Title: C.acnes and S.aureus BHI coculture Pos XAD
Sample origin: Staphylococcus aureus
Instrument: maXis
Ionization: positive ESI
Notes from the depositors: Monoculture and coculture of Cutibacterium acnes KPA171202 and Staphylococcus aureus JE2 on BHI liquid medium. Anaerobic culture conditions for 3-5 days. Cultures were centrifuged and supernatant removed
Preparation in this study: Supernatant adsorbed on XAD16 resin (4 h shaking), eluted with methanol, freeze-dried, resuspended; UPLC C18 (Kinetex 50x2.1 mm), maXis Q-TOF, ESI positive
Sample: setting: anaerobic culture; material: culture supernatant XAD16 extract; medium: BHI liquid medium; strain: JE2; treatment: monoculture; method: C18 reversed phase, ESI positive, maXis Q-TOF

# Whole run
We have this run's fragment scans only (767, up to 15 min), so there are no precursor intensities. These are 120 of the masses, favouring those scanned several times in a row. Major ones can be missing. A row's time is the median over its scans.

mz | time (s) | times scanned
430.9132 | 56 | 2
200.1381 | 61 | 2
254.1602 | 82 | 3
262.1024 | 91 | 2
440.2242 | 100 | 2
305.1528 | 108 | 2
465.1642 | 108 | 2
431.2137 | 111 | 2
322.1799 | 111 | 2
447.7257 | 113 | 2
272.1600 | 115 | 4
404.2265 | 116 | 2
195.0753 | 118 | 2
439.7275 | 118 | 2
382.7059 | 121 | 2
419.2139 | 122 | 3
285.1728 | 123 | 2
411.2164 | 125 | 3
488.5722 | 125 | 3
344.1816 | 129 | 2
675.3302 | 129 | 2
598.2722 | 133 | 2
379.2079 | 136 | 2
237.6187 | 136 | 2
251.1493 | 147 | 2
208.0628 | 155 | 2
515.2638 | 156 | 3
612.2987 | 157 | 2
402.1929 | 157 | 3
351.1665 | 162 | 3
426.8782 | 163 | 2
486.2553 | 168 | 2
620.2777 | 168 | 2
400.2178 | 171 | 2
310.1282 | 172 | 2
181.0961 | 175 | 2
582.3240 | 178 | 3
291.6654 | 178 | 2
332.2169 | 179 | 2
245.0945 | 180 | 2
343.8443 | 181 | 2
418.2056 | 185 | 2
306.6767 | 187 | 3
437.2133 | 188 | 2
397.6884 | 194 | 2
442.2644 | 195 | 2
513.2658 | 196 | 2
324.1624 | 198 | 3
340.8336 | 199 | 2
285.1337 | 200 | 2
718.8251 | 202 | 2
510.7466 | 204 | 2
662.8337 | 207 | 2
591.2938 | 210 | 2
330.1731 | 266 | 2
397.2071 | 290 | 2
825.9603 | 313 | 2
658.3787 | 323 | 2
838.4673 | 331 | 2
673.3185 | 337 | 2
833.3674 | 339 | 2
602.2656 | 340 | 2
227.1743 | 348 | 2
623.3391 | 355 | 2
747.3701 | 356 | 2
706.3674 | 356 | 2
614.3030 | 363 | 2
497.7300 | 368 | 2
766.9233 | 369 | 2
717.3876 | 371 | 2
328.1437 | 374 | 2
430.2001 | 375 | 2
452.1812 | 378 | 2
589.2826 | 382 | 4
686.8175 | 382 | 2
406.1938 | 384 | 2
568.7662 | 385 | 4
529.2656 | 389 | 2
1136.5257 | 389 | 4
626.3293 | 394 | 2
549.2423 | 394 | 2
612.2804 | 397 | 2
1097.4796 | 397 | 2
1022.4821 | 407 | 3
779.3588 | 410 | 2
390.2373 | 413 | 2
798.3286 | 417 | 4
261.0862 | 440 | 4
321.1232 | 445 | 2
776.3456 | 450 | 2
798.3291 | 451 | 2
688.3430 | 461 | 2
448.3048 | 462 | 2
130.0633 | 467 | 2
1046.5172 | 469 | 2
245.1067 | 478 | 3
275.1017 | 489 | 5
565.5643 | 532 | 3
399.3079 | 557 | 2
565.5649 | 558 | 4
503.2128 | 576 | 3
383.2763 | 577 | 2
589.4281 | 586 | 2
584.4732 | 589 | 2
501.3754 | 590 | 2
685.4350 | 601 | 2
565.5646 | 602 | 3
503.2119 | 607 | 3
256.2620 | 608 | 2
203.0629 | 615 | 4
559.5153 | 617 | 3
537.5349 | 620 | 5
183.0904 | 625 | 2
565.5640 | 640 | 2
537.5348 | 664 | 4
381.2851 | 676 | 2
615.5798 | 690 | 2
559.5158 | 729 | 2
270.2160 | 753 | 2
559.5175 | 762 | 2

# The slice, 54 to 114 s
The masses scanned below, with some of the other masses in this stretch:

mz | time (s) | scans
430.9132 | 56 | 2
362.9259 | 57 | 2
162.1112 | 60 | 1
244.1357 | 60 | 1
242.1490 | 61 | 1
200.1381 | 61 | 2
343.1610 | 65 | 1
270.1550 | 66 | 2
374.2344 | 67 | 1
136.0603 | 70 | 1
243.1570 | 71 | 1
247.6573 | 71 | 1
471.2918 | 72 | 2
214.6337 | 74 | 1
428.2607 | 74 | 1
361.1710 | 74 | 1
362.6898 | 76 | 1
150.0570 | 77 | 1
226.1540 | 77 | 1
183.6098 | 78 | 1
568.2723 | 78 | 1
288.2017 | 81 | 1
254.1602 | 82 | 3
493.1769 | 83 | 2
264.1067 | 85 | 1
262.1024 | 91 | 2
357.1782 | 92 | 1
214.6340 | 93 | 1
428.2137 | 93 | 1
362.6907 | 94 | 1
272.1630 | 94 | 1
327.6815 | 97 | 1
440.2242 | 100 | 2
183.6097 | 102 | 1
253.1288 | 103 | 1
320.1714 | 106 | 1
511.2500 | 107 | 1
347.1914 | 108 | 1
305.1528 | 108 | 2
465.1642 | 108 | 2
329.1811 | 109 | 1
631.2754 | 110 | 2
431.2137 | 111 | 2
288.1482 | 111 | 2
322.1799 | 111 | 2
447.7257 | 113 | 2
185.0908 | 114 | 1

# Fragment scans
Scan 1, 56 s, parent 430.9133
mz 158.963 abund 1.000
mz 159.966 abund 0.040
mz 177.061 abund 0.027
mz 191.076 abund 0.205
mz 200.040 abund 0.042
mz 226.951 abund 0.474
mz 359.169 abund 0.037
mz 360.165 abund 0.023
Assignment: Reads as salt cluster ion.

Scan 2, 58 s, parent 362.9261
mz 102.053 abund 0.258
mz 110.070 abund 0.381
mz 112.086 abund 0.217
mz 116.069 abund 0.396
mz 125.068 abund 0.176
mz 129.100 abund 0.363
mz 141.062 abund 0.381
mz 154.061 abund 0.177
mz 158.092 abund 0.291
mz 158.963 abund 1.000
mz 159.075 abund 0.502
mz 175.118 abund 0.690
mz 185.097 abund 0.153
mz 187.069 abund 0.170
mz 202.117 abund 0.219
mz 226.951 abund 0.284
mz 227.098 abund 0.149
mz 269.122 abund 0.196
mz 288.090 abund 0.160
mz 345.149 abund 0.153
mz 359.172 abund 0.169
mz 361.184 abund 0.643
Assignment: Reads as salt cluster ion. A better scan would help confirm this.

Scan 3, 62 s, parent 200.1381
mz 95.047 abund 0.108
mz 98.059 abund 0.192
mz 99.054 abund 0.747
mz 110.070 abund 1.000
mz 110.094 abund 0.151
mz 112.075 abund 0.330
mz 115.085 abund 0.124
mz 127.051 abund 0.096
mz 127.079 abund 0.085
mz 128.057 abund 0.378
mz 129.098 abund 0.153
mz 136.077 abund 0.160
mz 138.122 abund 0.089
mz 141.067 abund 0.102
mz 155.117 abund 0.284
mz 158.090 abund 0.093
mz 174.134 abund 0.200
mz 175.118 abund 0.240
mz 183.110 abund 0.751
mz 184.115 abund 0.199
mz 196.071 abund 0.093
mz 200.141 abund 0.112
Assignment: Ion formula probably C9H18N3O2+. The call may need more than this one scan.

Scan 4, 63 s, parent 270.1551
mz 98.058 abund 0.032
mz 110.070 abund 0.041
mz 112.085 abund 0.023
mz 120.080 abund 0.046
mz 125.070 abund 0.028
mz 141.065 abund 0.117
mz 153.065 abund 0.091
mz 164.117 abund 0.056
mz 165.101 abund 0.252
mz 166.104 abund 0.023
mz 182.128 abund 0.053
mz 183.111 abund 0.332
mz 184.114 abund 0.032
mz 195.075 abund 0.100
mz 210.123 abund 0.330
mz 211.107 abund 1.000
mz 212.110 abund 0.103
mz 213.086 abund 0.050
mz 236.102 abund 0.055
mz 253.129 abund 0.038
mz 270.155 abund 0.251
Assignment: C11H20N5O3+; most likely C11H19N5O3 as [M+H]+. No structure assigned. Likely class: Carboxylic acids and derivatives.
Fragment ions: 270.155 C11H20N5O3+ precursor; 211.107 C10H15N2O3+ (loss of CH5N3); 210.123 C10H16N3O2+ (loss of CH4N2O); 195.075 C9H11N2O3+ (loss of C2H9N3); 183.111 C9H15N2O2+ (loss of C2H5N3O); 182.128 C9H16N3O+ (loss of C2H4N2O2); 165.101 C9H13N2O+; 164.117 C9H14N3+; 153.065 C7H9N2O2+; 141.065 C6H9N2O2+; 120.080 C8H10N+
Ranked candidates for C11H19N5O3 [M+H]+: 0.20 N=C(N)NCCCC1NC(=O)C2CC(O)CN2C1=O (in silico); 0.80 not listed

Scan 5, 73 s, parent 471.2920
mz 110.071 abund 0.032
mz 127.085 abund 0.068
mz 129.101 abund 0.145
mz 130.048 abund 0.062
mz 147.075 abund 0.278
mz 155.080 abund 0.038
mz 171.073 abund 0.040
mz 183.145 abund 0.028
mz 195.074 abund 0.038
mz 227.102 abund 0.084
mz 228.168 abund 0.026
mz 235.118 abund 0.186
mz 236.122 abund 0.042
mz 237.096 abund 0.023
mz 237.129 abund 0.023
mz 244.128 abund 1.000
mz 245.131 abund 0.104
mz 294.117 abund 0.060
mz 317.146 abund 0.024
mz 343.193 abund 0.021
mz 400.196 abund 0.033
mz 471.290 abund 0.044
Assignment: C21H39N6O6+; most likely C21H38N6O6 as [M+H]+. No structure assigned.
Fragment ions: 471.290 C21H39N6O6+ precursor; 244.128 C10H18N3O4+
Ranked candidates for C21H38N6O6 [M+H]+: 0.17 CC(C)C(NC(=O)C(N)CCCCN)C(=O)N1CCCC1C(=O)NC(CCC(N)=O)C(=O)O (in silico); 0.83 not listed

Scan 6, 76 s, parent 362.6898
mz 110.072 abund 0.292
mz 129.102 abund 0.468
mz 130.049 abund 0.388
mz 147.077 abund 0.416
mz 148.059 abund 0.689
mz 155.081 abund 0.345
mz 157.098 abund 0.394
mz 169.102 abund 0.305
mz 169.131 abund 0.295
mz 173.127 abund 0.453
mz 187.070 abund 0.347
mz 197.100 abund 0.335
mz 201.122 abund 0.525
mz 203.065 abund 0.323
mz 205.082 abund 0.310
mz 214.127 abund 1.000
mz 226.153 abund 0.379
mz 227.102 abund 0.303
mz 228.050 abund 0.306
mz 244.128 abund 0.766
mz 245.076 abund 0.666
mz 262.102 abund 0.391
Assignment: Small ions: 130.049 C5H8NO3+.

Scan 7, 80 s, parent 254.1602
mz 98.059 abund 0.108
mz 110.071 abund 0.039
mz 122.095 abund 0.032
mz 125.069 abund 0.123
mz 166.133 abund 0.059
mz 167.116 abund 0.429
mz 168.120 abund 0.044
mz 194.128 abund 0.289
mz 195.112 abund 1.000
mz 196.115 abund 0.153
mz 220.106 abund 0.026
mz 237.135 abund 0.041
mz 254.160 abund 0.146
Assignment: [M+H]+ of C11H19N5O2; a weak lead is Verpacamide A, NC(N)=NCCCC1NC(=O)C2CCCN2C1=O or something close to it. Likely class: Carboxylic acids and derivatives.
Fragment ions: 254.160 C11H20N5O2+ precursor; 195.112 C10H15N2O2+ (loss of CH5N3); 194.128 C10H16N3O+ (loss of CH4N2O); 167.116 C9H15N2O+ (loss of C2H5N3O); 166.133 C9H16N3+ (loss of C2H4N2O2); 98.059 C5H8NO+

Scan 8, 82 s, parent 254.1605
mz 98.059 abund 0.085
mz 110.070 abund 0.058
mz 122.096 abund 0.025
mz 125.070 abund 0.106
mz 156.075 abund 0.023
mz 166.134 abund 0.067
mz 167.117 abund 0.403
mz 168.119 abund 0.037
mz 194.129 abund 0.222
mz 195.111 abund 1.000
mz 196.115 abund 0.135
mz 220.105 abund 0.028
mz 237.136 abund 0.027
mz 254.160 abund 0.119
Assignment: [M+H]+ of C11H19N5O2; a weak lead is Verpacamide A, NC(N)=NCCCC1NC(=O)C2CCCN2C1=O or something close to it. Likely class: Carboxylic acids and derivatives.
Fragment ions: 254.160 C11H20N5O2+ precursor; 194.129 C10H16N3O+ (loss of CH4N2O); 167.117 C9H15N2O+ (loss of C2H5N3O); 166.134 C9H16N3+ (loss of C2H4N2O2); 125.070 C6H9N2O+; 110.070 C5H8N3+; 98.059 C5H8NO+

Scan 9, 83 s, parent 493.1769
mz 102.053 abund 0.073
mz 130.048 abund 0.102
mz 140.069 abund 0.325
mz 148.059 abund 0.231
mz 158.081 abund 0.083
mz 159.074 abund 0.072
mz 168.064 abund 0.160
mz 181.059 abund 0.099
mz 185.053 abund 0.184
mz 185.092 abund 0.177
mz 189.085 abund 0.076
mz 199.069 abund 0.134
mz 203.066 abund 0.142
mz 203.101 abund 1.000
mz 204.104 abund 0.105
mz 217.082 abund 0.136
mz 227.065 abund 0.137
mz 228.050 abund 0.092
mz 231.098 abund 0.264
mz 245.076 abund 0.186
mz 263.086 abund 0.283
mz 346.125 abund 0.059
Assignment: C18H29N4O12+; most likely C18H28N4O12 as [M+H]+. No structure assigned. Likely class: Polypeptides.
Fragment ions: 263.086 C9H15N2O7+; 245.076 C9H13N2O6+; 231.098 C9H15N2O5+; 228.050 C9H10NO6+; 227.065 C9H11N2O5+; 217.082 C8H13N2O5+; 203.101 C8H15N2O4+; 203.066 C7H11N2O5+; 189.085 C7H13N2O4+; 185.092 C8H13N2O3+; 181.059 C8H9N2O3+; 168.064 C8H10NO3+; 158.081 C7H12NO3+; 140.069 C5H8N4O+•
Ranked candidates for C18H28N4O12 [M+H]+: 0.12 CC(O)C(N)C(=O)NC(CCC(=O)O)C(=O)NC(CC(=O)O)C(=O)NC(CCC(=O)O)C(=O)O (in silico); 0.88 not listed

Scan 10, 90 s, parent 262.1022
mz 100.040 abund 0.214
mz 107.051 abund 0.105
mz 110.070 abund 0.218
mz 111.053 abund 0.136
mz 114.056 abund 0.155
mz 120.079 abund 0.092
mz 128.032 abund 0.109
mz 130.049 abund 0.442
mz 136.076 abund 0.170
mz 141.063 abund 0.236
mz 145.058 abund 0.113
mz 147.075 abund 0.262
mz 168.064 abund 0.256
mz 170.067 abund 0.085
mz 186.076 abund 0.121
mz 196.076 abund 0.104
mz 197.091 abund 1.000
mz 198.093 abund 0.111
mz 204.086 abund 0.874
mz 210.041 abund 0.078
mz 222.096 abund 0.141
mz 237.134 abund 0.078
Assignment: C9H16N3O6+; most likely C9H15N3O6 as [M+H]+. No structure assigned.

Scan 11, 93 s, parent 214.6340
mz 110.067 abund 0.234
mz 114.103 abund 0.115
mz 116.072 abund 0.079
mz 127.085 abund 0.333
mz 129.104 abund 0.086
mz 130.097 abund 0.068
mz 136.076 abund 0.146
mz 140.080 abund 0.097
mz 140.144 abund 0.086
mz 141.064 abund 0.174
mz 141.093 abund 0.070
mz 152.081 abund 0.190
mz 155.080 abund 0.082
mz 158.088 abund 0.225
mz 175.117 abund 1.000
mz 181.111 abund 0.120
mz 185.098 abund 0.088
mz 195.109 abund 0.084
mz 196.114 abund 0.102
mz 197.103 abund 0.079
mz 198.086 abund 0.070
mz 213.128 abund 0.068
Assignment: No confident match or formula.

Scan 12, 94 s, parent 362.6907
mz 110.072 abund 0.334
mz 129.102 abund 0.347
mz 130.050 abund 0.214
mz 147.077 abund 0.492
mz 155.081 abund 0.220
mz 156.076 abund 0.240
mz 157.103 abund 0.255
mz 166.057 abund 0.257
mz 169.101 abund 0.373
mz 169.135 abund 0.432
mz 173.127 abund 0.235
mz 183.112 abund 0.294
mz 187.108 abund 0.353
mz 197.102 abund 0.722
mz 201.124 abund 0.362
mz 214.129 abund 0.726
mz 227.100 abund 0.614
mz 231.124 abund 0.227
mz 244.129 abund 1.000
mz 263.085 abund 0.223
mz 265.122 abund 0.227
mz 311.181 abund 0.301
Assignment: Small ions: 130.050 C5H8NO3+.

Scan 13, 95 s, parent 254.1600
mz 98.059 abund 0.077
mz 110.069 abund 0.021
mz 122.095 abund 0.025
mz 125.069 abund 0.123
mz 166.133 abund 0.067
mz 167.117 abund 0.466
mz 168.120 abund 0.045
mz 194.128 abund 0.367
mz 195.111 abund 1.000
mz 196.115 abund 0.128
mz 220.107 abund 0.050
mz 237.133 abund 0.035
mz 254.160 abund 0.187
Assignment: [M+H]+ of C11H19N5O2; a weak lead is Verpacamide A, NC(N)=NCCCC1NC(=O)C2CCCN2C1=O or something close to it. Likely class: Carboxylic acids and derivatives.
Fragment ions: 254.160 C11H20N5O2+ precursor; 195.111 C10H15N2O2+ (loss of CH5N3); 194.128 C10H16N3O+ (loss of CH4N2O); 167.117 C9H15N2O+ (loss of C2H5N3O); 166.133 C9H16N3+ (loss of C2H4N2O2)

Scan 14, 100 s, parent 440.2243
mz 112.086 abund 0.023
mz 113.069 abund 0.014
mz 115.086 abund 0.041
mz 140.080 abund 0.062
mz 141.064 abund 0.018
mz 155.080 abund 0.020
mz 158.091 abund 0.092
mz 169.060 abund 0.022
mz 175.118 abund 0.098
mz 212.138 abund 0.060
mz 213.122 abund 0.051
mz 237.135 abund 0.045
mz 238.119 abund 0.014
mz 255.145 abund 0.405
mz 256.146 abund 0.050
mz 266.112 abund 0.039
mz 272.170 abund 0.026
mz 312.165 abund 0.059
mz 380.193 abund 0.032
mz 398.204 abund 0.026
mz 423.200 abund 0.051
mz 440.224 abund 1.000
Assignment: C18H30N7O6+; most likely C18H29N7O6 as [M+H]+. No structure assigned. Likely class: Polypeptides.
Fragment ions: 440.224 C18H30N7O6+ precursor; 398.204 C17H28N5O6+ (loss of CH2N2); 380.193 C17H26N5O5+ (loss of CH4N2O); 312.165 C13H22N5O4+; 272.170 C11H22N5O3+; 266.112 C12H16N3O4+; 255.145 C11H19N4O3+; 237.135 C11H17N4O2+; 213.122 C10H17N2O3+; 212.138 C10H18N3O2+; 175.118 C6H15N4O2+; 169.060 C7H9N2O3+; 158.091 C6H12N3O2+; 155.080 C7H11N2O2+; 115.086 C5H11N2O+; 112.086 C5H10N3+
Ranked candidates for C18H29N7O6 [M+H]+: 0.16 N=C(N)NCCCC(NC(=O)C1CCCN1C(=O)CNC(=O)C1CCC(=O)N1)C(=O)O (in silico); 0.84 not listed

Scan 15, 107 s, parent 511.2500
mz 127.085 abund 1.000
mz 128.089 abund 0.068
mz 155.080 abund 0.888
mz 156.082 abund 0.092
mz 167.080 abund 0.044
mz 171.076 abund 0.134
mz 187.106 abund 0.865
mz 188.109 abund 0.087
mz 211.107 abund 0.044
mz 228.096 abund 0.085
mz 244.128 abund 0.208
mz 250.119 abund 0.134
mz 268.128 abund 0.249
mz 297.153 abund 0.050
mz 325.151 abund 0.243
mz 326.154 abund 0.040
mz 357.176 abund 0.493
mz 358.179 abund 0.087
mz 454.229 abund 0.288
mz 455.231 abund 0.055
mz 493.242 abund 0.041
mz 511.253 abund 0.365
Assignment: [M+H]+ of C22H34N6O8; a weak lead is CC(NC(=O)C1CCCN1C(=O)CNC(=O)C1CC(O)CN1C(=O)C1CCCN1C(=O)CN)C(=O)O or something close to it. Likely class: Polypeptides.
Fragment ions: 511.253 C22H35N6O8+ precursor; 454.229 C20H32N5O7+ (loss of C2H3NO); 357.176 C15H25N4O6+; 268.128 C12H18N3O4+; 244.128 C10H18N3O4+; 211.107 C10H15N2O3+; 187.106 C8H15N2O3+; 171.076 C7H11N2O3+; 155.080 C7H11N2O2+

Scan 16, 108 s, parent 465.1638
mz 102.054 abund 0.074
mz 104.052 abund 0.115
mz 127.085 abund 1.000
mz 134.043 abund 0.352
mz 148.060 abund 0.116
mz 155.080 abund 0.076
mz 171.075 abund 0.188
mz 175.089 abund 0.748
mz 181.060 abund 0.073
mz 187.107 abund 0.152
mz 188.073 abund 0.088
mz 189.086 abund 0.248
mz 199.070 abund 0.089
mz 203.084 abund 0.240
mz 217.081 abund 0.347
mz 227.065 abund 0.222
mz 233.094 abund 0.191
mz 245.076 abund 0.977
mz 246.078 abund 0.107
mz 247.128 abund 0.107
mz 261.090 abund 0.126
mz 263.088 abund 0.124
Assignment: C17H29N4O9S+; most likely C17H28N4O9S as [M+H]+. No structure assigned. Likely class: Polypeptides.
Fragment ions: 263.088 C9H15N2O7+; 261.090 C10H17N2O4S+; 247.128 C10H19N2O5+; 245.076 C9H13N2O6+; 227.065 C9H11N2O5+; 217.081 C8H13N2O5+; 199.070 C8H11N2O4+; 189.086 C7H13N2O4+; 188.073 C8H14NO2S+; 187.107 C8H15N2O3+; 181.060 C8H9N2O3+; 175.089 C7H15N2OS+; 155.080 C7H11N2O2+; 148.060 C5H10NO4+; 104.052 C4H10NS+; 102.054 C4H8NO2+
Ranked candidates for C17H28N4O9S [M+H]+: 0.22 CSCCC(NC(=O)C(C)N)C(=O)NC(CCC(=O)O)C(=O)NC(CC(=O)O)C(=O)O (in silico); 0.78 not listed

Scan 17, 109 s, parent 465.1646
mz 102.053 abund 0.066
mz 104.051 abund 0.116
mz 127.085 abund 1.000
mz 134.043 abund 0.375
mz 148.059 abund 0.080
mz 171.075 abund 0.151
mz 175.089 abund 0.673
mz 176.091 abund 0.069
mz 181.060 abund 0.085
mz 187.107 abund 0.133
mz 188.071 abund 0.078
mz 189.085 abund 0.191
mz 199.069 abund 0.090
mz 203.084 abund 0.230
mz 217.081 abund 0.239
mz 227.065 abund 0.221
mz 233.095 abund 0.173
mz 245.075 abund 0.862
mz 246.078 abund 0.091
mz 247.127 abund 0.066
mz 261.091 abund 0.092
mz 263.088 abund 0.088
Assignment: C17H29N4O9S+; most likely C17H28N4O9S as [M+H]+. No structure assigned. Likely class: Polypeptides.
Fragment ions: 245.075 C9H13N2O6+; 227.065 C9H11N2O5+; 217.081 C8H13N2O5+; 188.071 C11H10NO2+; 187.107 C8H15N2O3+; 181.060 C8H9N2O3+; 175.089 C7H15N2OS+; 171.075 C7H11N2O3+; 148.059 C5H10NO4+; 104.051 C4H10NS+
Ranked candidates for C17H28N4O9S [M+H]+: 0.22 CSCCC(NC(=O)C(C)N)C(=O)NC(CCC(=O)O)C(=O)NC(CC(=O)O)C(=O)O (in silico); 0.78 not listed

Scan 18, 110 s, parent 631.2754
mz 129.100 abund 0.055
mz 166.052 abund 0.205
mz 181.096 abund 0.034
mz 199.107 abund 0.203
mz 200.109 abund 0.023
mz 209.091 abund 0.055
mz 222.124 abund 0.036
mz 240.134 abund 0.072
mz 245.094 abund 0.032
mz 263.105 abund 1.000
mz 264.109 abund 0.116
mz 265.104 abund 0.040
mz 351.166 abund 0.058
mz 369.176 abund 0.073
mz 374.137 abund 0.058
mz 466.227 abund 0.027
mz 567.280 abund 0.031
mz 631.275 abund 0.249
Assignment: C26H43N6O10S+; most likely C26H42N6O10S as [M+H]+. No structure assigned. Likely class: Polypeptides.
Fragment ions: 631.275 C26H43N6O10S+ precursor; 240.134 C11H18N3O3+; 209.091 C10H13N2O3+; 199.107 C9H15N2O3+
Ranked candidates for C26H42N6O10S [M+H]+: 0.23 CS(=O)CCC(NC(=O)C1CCCN1C(=O)C(CCC(=O)O)NC(=O)C(CCCCN)NC(=O)C1CCC(=O)N1)C(=O)O (in silico); 0.77 not listed

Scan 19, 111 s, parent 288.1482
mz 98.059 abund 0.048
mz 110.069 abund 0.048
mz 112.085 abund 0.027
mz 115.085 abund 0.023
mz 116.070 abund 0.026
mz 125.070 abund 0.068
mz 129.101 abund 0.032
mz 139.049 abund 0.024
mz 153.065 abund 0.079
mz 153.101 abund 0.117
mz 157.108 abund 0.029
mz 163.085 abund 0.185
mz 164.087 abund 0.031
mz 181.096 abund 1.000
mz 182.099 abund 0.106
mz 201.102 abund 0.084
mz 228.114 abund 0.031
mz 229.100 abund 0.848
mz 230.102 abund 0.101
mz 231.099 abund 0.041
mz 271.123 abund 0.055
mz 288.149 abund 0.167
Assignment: C11H22N5O2S+; most likely C11H21N5O2S as [M+H]+. No structure assigned.
Fragment ions: 288.149 C11H22N5O2S+ precursor; 271.123 C11H19N4O2S+ (loss of NH3); 229.100 C10H17N2O2S+ (loss of CH5N3); 181.096 C9H13N2O2+; 153.101 C8H13N2O+; 153.065 C7H9N2O2+; 125.070 C6H9N2O+
Ranked candidates for C11H21N5O2S [M+H]+: 0.20 CSCCC1NC(=O)C(CCCNC(=N)N)NC1=O (in silico); 0.80 not listed

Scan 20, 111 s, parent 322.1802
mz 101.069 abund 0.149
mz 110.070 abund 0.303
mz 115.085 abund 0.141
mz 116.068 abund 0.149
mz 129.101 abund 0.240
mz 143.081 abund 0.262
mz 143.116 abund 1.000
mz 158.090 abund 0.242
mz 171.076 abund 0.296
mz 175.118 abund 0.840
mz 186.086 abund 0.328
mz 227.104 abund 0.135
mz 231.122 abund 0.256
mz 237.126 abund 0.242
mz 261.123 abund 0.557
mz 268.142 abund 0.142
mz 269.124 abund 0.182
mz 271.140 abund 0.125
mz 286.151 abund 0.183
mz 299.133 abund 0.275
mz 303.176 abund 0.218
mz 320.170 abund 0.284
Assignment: Small ions: 143.081 C6H11N2O2+, 115.085 C5H11N2O+.

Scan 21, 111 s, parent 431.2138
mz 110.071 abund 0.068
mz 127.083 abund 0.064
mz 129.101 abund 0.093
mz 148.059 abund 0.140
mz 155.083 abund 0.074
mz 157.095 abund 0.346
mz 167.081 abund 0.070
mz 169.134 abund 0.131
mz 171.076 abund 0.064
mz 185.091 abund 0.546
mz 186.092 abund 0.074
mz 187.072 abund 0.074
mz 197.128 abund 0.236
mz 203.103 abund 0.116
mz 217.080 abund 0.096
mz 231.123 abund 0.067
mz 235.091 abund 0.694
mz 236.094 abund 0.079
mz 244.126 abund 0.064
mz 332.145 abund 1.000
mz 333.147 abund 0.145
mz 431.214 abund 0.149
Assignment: C18H31N4O8+; most likely C18H30N4O8 as [M+H]+. No structure assigned. Likely class: Polypeptides.
Fragment ions: 431.214 C18H31N4O8+ precursor; 332.145 C13H22N3O7+ (loss of C5H9NO); 235.091 C8H15N2O6+; 217.080 C8H13N2O5+; 203.103 C8H15N2O4+; 197.128 C10H17N2O2+; 187.072 C7H11N2O4+; 185.091 C8H13N2O3+; 171.076 C7H11N2O3+; 169.134 C9H17N2O+; 167.081 C8H11N2O2+; 129.101 C6H13N2O+; 110.071 C5H8N3+
Ranked candidates for C18H30N4O8 [M+H]+: 0.19 CC(C)C(N)C(=O)N1CCCC1C(=O)NC(CO)C(=O)NC(CCC(=O)O)C(=O)O (in silico); 0.81 not listed

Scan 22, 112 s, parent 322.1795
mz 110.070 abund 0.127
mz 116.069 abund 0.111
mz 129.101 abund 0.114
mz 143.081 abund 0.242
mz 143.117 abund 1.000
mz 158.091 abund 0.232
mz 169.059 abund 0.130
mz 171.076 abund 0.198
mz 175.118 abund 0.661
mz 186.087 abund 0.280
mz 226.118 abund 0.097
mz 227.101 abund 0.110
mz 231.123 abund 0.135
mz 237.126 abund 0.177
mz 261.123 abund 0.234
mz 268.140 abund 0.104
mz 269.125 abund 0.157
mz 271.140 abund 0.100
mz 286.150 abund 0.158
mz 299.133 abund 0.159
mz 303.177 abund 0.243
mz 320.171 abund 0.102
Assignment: Small ions: 116.069 C5H10NO2+.

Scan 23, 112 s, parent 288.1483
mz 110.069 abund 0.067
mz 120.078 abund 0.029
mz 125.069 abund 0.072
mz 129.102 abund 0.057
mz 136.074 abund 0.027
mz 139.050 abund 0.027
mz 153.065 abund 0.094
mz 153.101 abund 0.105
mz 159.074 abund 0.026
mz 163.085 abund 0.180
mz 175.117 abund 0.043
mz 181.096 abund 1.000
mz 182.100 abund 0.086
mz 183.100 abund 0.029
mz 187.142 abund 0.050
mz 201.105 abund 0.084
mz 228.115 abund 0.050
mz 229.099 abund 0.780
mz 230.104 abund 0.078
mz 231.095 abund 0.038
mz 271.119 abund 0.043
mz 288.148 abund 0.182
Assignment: C11H22N5O2S+; most likely C11H21N5O2S as [M+H]+. No structure assigned.
Fragment ions: 288.148 C11H22N5O2S+ precursor; 229.099 C10H17N2O2S+ (loss of CH5N3); 228.115 C10H18N3OS+ (loss of CH4N2O); 201.105 C9H17N2OS+ (loss of C2H5N3O); 181.096 C9H13N2O2+; 163.085 C9H11N2O+; 153.101 C8H13N2O+; 153.065 C7H9N2O2+; 129.102 C6H13N2O+
Ranked candidates for C11H21N5O2S [M+H]+: 0.20 CSCCC1NC(=O)C(CCCNC(=N)N)NC1=O (in silico); 0.80 not listed

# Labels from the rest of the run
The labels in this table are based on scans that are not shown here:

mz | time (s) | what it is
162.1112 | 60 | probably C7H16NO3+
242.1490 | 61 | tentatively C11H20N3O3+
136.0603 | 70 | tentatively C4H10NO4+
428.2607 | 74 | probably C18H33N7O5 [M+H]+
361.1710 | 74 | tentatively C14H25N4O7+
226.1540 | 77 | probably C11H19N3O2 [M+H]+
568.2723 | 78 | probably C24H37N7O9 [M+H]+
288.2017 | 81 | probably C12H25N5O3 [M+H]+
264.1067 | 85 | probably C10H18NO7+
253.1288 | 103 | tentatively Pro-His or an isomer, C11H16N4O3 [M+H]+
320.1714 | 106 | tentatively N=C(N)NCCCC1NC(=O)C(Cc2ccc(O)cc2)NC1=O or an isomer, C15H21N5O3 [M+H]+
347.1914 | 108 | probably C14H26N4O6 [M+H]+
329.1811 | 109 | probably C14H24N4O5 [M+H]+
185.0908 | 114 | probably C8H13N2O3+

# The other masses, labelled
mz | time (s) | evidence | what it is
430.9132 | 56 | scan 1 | probably a salt cluster ion
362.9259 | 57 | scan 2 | probably a salt cluster ion
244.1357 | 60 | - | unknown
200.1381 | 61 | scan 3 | tentatively C9H18N3O2+
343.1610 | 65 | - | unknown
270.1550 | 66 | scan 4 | probably C11H19N5O3 [M+H]+
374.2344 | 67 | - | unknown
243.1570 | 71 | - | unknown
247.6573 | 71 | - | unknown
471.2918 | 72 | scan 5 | probably C21H38N6O6 [M+H]+
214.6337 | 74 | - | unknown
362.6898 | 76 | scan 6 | unknown
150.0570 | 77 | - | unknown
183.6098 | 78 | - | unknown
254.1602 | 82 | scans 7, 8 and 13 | tentatively Verpacamide A or an isomer, C11H19N5O2 [M+H]+
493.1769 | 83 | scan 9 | probably C18H28N4O12 [M+H]+
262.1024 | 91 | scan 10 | probably C9H15N3O6 [M+H]+
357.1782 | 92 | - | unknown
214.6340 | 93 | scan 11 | unknown
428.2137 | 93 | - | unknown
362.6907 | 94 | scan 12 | unknown
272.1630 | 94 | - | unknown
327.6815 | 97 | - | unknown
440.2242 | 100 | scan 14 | probably C18H29N7O6 [M+H]+
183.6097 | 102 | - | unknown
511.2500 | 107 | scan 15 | tentatively CC(NC(=O)C1CCCN1C(=O)CNC(=O)C1CC(O)CN1C(=O)C1CCCN1C(=O)CN)C(=O)O or an isomer, C22H34N6O8 [M+H]+
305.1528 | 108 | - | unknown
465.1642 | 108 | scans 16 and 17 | probably C17H28N4O9S [M+H]+
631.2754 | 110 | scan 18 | probably C26H42N6O10S [M+H]+
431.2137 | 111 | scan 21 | probably C18H30N4O8 [M+H]+
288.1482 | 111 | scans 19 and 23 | probably C11H21N5O2S [M+H]+
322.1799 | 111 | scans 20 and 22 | unknown
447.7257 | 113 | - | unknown